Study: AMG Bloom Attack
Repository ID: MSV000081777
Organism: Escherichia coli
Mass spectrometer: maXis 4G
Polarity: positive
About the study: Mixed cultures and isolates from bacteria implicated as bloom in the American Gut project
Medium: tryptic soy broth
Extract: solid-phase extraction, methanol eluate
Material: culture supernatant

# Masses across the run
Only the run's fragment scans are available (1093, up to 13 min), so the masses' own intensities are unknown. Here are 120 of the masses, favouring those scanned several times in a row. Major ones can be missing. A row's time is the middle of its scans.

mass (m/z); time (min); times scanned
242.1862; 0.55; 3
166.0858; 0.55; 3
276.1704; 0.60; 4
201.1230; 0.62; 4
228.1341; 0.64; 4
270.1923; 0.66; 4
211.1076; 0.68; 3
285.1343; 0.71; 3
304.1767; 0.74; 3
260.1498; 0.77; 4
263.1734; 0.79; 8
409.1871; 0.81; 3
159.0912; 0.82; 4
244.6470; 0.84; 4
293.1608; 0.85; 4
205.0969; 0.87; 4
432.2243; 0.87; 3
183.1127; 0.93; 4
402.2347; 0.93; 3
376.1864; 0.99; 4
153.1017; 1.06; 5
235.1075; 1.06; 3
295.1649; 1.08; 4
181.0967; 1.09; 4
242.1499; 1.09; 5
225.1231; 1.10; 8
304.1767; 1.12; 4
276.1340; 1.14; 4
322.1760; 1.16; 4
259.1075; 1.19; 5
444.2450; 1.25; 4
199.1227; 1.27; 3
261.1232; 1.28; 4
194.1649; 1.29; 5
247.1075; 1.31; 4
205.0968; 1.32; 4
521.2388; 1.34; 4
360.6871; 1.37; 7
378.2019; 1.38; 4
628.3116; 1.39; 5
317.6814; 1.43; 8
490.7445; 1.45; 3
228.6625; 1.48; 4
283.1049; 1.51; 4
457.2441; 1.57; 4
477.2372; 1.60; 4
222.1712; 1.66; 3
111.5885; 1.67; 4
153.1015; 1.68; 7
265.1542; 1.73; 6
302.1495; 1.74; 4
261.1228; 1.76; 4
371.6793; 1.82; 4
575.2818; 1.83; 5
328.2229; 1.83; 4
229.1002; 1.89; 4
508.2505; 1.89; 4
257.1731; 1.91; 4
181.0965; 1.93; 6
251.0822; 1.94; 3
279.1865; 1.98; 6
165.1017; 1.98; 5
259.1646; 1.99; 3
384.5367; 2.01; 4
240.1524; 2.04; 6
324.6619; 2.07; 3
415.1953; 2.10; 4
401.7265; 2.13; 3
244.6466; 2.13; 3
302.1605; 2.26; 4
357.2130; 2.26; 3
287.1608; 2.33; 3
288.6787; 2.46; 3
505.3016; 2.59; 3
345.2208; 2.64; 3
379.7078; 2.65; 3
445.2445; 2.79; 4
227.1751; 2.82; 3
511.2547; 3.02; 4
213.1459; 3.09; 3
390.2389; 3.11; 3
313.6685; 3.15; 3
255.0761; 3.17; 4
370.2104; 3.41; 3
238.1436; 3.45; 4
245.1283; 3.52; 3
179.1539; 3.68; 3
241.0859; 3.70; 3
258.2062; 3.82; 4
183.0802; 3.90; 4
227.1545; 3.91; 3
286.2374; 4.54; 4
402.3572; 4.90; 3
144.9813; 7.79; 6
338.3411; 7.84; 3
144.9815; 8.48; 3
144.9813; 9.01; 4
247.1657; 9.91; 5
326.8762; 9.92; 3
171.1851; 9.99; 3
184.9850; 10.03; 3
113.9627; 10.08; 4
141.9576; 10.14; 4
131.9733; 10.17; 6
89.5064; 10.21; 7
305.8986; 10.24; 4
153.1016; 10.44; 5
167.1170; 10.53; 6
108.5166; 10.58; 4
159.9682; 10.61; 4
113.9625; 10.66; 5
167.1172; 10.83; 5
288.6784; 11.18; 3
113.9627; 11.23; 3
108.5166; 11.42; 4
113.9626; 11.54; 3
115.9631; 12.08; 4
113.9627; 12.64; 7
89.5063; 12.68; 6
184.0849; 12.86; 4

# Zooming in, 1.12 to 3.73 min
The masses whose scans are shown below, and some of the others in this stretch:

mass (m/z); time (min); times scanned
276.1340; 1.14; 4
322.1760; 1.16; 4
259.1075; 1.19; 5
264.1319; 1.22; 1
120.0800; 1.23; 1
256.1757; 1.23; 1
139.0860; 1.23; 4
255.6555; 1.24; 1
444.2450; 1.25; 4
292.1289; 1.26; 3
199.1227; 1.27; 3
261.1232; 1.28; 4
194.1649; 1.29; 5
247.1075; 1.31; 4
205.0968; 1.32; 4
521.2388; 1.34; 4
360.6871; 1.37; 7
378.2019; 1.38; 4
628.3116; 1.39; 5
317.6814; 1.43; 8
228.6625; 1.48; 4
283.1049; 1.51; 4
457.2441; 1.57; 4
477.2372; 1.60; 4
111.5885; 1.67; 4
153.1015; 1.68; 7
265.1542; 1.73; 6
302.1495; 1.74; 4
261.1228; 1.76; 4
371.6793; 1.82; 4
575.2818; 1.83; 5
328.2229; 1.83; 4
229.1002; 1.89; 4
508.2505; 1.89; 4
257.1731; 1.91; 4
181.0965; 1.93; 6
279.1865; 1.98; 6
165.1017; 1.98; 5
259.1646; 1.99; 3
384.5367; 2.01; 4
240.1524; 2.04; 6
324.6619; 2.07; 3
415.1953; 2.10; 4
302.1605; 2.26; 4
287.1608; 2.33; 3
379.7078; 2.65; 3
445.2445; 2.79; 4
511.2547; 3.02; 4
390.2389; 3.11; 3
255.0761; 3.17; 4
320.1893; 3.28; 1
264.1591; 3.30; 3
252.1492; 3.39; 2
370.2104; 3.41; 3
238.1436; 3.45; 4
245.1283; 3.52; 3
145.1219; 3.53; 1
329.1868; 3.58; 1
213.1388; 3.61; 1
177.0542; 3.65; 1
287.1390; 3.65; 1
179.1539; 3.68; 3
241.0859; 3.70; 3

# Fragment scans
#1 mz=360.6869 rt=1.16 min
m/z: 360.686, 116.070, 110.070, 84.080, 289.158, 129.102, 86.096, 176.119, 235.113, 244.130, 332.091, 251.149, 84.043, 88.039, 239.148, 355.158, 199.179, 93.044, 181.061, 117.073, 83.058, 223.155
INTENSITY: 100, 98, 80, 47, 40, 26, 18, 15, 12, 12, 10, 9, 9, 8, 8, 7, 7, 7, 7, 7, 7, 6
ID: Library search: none. No confident formula. Fragments with one fitting formula: 116.070 C5H10NO2+, 88.039 C3H6NO2+, 86.096 C5H12N+, 84.080 C5H10N+. Commonly read as 86.096 (leucine or isoleucine immonium), 84.080 (lysine or pipecolate immonium), though other structures fit.

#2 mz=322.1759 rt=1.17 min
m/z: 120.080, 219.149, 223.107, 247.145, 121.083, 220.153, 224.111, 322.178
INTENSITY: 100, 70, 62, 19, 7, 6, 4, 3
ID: Peaks explained: 247.145 C14H19N2O2+, 223.107 C11H15N2O3+, 219.149 C13H19N2O+, 120.080 C8H10N+. Likely Val-Phe-Gly, CC(C)C(N)C(=O)NC(Cc1ccccc1)C(=O)NCC(=O)O or a close isomer (C16H23N3O4, [M+H]+). Confidence 0.79. Class: Polypeptides.

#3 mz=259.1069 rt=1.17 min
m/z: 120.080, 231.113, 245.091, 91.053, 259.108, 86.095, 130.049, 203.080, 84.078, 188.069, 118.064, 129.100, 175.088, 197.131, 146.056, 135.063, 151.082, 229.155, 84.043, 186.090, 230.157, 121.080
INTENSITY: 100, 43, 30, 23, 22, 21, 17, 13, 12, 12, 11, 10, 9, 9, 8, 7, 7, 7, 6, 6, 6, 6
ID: Peaks explained: 245.091 C13H13N2O3+, 231.113 C13H15N2O2+, 120.080 C8H10N+. Tentative composition C14H15N2O3+. Confidence 0.64.

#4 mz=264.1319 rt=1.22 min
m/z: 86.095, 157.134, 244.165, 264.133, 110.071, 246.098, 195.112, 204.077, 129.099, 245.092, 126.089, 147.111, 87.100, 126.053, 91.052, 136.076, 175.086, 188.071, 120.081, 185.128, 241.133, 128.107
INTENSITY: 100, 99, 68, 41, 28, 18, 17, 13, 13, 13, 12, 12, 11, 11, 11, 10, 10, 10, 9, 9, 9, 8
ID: C11H19N3NaO3+; most likely C11H19N3O3 as [M+Na]+. No structure assigned. Confidence 0.89. Class: Carboxylic acids and derivatives. Another ion of the same compound would help confirm this.

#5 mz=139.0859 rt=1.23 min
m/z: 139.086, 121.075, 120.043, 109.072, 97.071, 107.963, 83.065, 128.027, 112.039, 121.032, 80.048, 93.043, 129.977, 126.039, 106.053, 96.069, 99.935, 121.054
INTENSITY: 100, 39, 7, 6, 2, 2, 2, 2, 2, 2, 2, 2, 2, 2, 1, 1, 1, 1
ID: C7H11N2O+; most likely C7H10N2O as [M+H]+. No structure assigned. This scan alone may not settle the call. Confidence 0.85.

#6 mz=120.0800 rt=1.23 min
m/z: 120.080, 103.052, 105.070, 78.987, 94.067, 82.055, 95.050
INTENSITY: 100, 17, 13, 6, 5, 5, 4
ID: Ion formula C8H10N+; adduct and structure open. May be an in-source fragment.

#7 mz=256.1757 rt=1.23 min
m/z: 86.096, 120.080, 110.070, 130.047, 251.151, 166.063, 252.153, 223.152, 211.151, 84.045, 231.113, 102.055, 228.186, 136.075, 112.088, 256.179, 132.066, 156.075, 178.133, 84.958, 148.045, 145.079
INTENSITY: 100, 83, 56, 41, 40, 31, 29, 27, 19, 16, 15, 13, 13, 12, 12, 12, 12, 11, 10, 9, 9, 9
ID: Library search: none. No confident formula. Fragments with one fitting formula: 86.096 C5H12N+, 84.045 C4H6NO+. Commonly read as 86.096 (leucine or isoleucine immonium), 84.045 (glutamate or glutamine fragment), though other structures fit.

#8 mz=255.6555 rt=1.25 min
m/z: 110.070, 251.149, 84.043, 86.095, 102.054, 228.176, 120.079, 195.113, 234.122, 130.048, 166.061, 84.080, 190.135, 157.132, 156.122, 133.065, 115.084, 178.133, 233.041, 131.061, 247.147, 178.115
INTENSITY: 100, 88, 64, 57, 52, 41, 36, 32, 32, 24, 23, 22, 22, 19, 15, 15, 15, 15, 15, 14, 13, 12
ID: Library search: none. No confident formula.

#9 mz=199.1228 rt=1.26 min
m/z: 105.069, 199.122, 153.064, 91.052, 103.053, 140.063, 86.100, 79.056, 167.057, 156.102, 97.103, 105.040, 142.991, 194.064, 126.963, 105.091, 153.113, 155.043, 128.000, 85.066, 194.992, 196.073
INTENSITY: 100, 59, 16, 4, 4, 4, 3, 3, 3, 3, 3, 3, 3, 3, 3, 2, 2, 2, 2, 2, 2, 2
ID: C13H15N2+; most likely C13H14N2 as [M+H]+. No structure assigned. This scan alone may not settle the call. Confidence 0.85.
Structure candidates for C13H14N2 [M+H]+, most likely first:
0.11 N-(2-ethylphenyl)-1-(1H-pyrrol-2-yl)methanimine, CCc1ccccc1N=Cc1ccc[nH]1
0.09 1-[(3-methylphenyl)methyl]pyridin-4-imine, Cc1cccc(Cn2ccc(=N)cc2)c1
0.09 1-[(2-methylphenyl)methyl]pyridin-4-imine, Cc1ccccc1Cn1ccc(=N)cc1
0.71 something else

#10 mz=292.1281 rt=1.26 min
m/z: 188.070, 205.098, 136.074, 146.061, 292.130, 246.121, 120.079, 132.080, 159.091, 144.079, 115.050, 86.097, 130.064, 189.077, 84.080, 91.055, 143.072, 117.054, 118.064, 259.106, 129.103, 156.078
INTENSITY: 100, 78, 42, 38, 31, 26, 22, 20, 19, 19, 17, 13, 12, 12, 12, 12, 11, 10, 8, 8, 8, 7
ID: Likely NC(CO)C(=O)NC(Cc1c[nH]c2ccccc12)C(=O)O or a close isomer (C14H17N3O4, [M+H]+). Confidence 0.72.

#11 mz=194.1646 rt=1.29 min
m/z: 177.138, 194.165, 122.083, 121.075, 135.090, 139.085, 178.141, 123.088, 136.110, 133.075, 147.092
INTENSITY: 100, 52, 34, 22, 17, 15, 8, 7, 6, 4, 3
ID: C11H20N3+; most likely C11H19N3 as [M+H]+. No structure assigned. This scan alone may not settle the call. Confidence 0.87.

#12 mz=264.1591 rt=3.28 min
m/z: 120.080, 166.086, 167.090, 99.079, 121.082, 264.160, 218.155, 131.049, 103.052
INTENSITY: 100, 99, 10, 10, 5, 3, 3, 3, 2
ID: Characteristic ions: 120.080 phenylalanine immonium. Neutral formula C15H21NO3 ([M+H]+); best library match Phe-C6:0, SMILES CCCCCC(=O)NC(Cc1ccccc1)C(=O)O.

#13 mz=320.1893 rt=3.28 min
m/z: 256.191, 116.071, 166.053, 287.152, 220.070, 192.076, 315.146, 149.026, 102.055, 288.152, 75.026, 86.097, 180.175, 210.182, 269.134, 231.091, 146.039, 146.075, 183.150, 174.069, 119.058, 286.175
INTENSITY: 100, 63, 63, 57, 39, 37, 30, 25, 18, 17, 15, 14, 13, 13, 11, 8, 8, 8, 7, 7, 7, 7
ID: Fragments: 256.191 C14H26NO3+, 166.053 C5H12NO3S+, 149.026 C5H9O3S+, 116.071 C5H10NO2+, 102.055 C4H8NO2+, 75.026 C3H7S+. C15H30NO4S+; most likely C15H29NO4S as [M+H]+. No structure assigned. Confidence 0.95. Class: Carboxylic acids and derivatives.
Structure candidates for C15H29NO4S [M+H]+, most likely first:
0.16 2-(decanoylamino)-4-methylsulfinylbutanoic acid, CCCCCCCCCC(=O)NC(CCS(C)=O)C(=O)O (in silico)
0.84 something else

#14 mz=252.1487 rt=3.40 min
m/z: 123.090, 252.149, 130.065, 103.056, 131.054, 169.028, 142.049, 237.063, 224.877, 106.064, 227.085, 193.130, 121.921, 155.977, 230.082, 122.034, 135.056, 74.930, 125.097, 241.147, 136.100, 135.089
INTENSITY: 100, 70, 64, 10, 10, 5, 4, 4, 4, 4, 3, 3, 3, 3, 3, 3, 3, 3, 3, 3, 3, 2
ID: C16H18N3+; most likely C16H17N3 as [M+H]+. No structure assigned. This scan alone may not settle the call. Confidence 0.72.

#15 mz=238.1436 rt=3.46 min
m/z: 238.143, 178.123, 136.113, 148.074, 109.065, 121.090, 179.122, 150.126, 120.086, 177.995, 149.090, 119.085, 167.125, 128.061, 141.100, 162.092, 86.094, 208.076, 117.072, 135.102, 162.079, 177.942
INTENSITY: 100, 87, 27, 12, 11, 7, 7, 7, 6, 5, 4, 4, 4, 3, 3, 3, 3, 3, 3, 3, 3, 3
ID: Fragment formulas: 178.123 C11H16NO+, 148.074 C9H10NO+, 136.113 C9H14N+. C13H20NO3+; most likely C13H19NO3 as [M+H]+. No structure assigned. Confidence 0.79.

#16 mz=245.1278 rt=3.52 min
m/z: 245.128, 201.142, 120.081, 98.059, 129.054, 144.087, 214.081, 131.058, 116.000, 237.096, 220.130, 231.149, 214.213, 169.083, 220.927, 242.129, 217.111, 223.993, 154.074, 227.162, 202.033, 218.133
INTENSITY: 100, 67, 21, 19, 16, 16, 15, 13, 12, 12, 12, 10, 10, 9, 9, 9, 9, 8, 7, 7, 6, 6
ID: Ion formula C14H17N2O2+; adduct and structure open. This scan alone may not settle the call.

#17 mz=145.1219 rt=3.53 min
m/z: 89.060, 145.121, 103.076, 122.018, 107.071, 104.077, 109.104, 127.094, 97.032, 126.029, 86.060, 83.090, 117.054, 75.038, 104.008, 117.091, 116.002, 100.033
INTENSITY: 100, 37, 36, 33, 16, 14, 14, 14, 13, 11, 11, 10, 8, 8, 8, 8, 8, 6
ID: Peaks explained: 117.091 C6H13O2+, 103.076 C5H11O2+. C8H17O2+; most likely C8H16O2 as [M+H]+. No structure assigned. Confidence 0.93.
Structure candidates for C8H16O2 [M+H]+, most likely first:
0.38 octanoate, CCCCCCCC(=O)O
0.11 Methyl heptanoate, CCCCCCC(=O)OC
0.05 Isobutyl butyrate, CCCC(=O)OCC(C)C
0.03 2-pentyl-1,3-dioxolane, CCCCCC1OCCO1
0.43 something else

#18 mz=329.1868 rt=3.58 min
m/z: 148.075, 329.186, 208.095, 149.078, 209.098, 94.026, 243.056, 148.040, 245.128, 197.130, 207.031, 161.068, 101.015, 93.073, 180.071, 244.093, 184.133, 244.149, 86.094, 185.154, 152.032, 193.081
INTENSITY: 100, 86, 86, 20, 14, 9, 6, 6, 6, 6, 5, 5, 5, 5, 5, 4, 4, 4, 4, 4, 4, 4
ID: Assigned ions: 208.095 C11H14NO3+, 148.075 C9H10NO+. Tentative composition C19H25N2O3+. Confidence 0.67.

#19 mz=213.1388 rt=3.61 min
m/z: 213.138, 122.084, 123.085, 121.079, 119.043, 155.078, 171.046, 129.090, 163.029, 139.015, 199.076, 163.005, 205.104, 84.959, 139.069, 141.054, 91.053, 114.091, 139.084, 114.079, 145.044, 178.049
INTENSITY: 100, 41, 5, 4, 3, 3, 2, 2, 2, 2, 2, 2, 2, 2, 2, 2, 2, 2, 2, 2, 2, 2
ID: Tentative composition C14H17N2+. Confidence 0.64.

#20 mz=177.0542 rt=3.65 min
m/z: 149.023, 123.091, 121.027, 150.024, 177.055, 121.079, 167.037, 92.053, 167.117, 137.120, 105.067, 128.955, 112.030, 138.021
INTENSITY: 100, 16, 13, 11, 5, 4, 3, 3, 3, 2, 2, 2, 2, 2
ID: Peaks explained: 149.023 C8H5O3+, 121.027 C7H5O2+. Tentatively Monoethyl phthalate, CCOC(=O)c1ccccc1C(=O)O (C10H10O4, [M+H-H2O]+). Confidence 0.51.
Structure candidates for C10H10O4 [M+H-H2O]+, most likely first:
0.51 Monoethyl phthalate, CCOC(=O)c1ccccc1C(=O)O
0.49 something else

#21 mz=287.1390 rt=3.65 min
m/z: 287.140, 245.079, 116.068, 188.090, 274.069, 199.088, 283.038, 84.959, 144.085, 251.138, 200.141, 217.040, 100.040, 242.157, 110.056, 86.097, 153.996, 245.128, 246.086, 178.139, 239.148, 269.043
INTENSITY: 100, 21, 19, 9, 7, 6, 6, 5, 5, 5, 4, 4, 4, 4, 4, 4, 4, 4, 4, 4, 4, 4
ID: Tentative composition C16H19N2O3+. This scan alone may not settle the call.

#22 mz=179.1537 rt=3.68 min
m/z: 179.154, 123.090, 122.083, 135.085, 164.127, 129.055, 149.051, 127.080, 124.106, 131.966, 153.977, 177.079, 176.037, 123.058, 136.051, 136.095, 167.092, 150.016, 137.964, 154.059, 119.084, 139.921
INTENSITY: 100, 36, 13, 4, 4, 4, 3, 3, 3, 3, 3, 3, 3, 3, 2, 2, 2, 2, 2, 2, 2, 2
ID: Fragment formulas: 123.090 C7H11N2+, 119.084 C9H11+. C11H19N2+; most likely C11H18N2 as [M+H]+. No structure assigned. Confidence 0.90.
Structure candidates for C11H18N2 [M+H]+, most likely first:
0.19 Cc1cnc(C)c(CCC(C)C)n1
0.81 something else

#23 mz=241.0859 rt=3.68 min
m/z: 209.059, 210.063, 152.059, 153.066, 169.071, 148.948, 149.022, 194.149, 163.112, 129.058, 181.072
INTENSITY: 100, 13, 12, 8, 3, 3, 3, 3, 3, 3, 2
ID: C15H13O3+; most likely C15H12O3 as [M+H]+. No structure assigned. This scan alone may not settle the call. Confidence 0.93.
Structure candidates for C15H12O3 [M+H]+, most likely first:
0.35 Methyl 2-benzoylbenzoate, COC(=O)c1ccccc1C(=O)c1ccccc1
0.65 something else

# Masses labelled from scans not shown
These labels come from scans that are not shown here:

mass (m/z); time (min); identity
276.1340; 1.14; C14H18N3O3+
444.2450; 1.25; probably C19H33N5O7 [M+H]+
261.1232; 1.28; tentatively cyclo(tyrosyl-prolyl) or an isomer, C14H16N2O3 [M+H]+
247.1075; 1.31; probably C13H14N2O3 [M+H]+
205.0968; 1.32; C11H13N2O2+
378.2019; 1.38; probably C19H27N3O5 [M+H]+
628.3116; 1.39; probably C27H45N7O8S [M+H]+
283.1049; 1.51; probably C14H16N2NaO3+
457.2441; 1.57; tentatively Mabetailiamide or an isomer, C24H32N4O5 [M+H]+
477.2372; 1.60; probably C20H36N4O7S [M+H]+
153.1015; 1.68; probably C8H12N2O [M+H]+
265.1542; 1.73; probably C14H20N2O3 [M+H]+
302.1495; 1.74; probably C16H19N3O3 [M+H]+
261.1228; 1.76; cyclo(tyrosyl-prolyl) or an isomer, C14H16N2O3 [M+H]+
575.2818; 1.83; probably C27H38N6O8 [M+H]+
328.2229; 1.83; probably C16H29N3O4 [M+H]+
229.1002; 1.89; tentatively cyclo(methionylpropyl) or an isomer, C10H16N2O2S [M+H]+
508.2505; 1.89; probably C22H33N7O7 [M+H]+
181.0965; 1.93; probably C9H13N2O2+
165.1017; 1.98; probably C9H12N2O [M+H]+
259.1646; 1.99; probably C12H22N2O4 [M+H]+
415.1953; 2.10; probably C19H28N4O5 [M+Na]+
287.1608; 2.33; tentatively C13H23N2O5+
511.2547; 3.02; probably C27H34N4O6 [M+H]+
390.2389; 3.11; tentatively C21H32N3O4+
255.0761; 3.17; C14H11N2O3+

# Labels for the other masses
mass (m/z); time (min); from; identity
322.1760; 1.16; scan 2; likely Val-Phe-Gly or an isomer, C16H23N3O4 [M+H]+
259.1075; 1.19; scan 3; tentatively C14H15N2O3+
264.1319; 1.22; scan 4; probably C11H19N3O3 [M+Na]+
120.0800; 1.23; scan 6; probably C8H10N+
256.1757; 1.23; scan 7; not assigned
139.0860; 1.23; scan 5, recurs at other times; probably C7H10N2O [M+H]+ (perhaps background, or a peak's tail)
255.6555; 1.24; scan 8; not assigned
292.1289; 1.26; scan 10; likely NC(CO)C(=O)NC(Cc1c[nH]c2ccccc12)C(=O)O or an isomer, C14H17N3O4 [M+H]+
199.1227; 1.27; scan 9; probably C13H14N2 [M+H]+
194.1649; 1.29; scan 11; probably C11H19N3 [M+H]+
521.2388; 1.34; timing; probably [2M+H]+ of the molecule that gives 261.1232 (tentatively cyclo(tyrosyl-prolyl) or an isomer)
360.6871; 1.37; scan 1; not assigned
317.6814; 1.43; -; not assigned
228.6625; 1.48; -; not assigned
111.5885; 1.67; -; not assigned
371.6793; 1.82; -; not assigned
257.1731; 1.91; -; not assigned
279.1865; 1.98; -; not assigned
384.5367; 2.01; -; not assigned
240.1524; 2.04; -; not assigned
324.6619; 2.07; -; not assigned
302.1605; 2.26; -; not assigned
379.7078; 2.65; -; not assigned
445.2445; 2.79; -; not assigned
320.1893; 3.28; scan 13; probably C15H29NO4S [M+H]+
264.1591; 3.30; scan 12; putatively Phe-C6:0, C15H21NO3 [M+H]+
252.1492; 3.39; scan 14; probably C16H17N3 [M+H]+
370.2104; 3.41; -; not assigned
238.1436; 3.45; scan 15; probably C13H19NO3 [M+H]+
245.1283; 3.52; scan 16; probably C14H17N2O2+
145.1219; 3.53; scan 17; probably C8H16O2 [M+H]+
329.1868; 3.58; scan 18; tentatively C19H25N2O3+
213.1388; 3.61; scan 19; tentatively C14H17N2+
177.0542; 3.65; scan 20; tentatively Monoethyl phthalate, C10H10O4 [M+H-H2O]+, usually a lab contaminant
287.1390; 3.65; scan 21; tentatively C16H19N2O3+
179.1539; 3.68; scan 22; probably C11H18N2 [M+H]+
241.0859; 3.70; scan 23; probably C15H12O3 [M+H]+

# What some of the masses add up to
- At 1.28 min, 2 masses probably come from one molecule, tentatively cyclo(tyrosyl-prolyl) or an isomer (C14H16N2O3): 261.1232 [M+H]+ and 521.2388 [2M+H]+.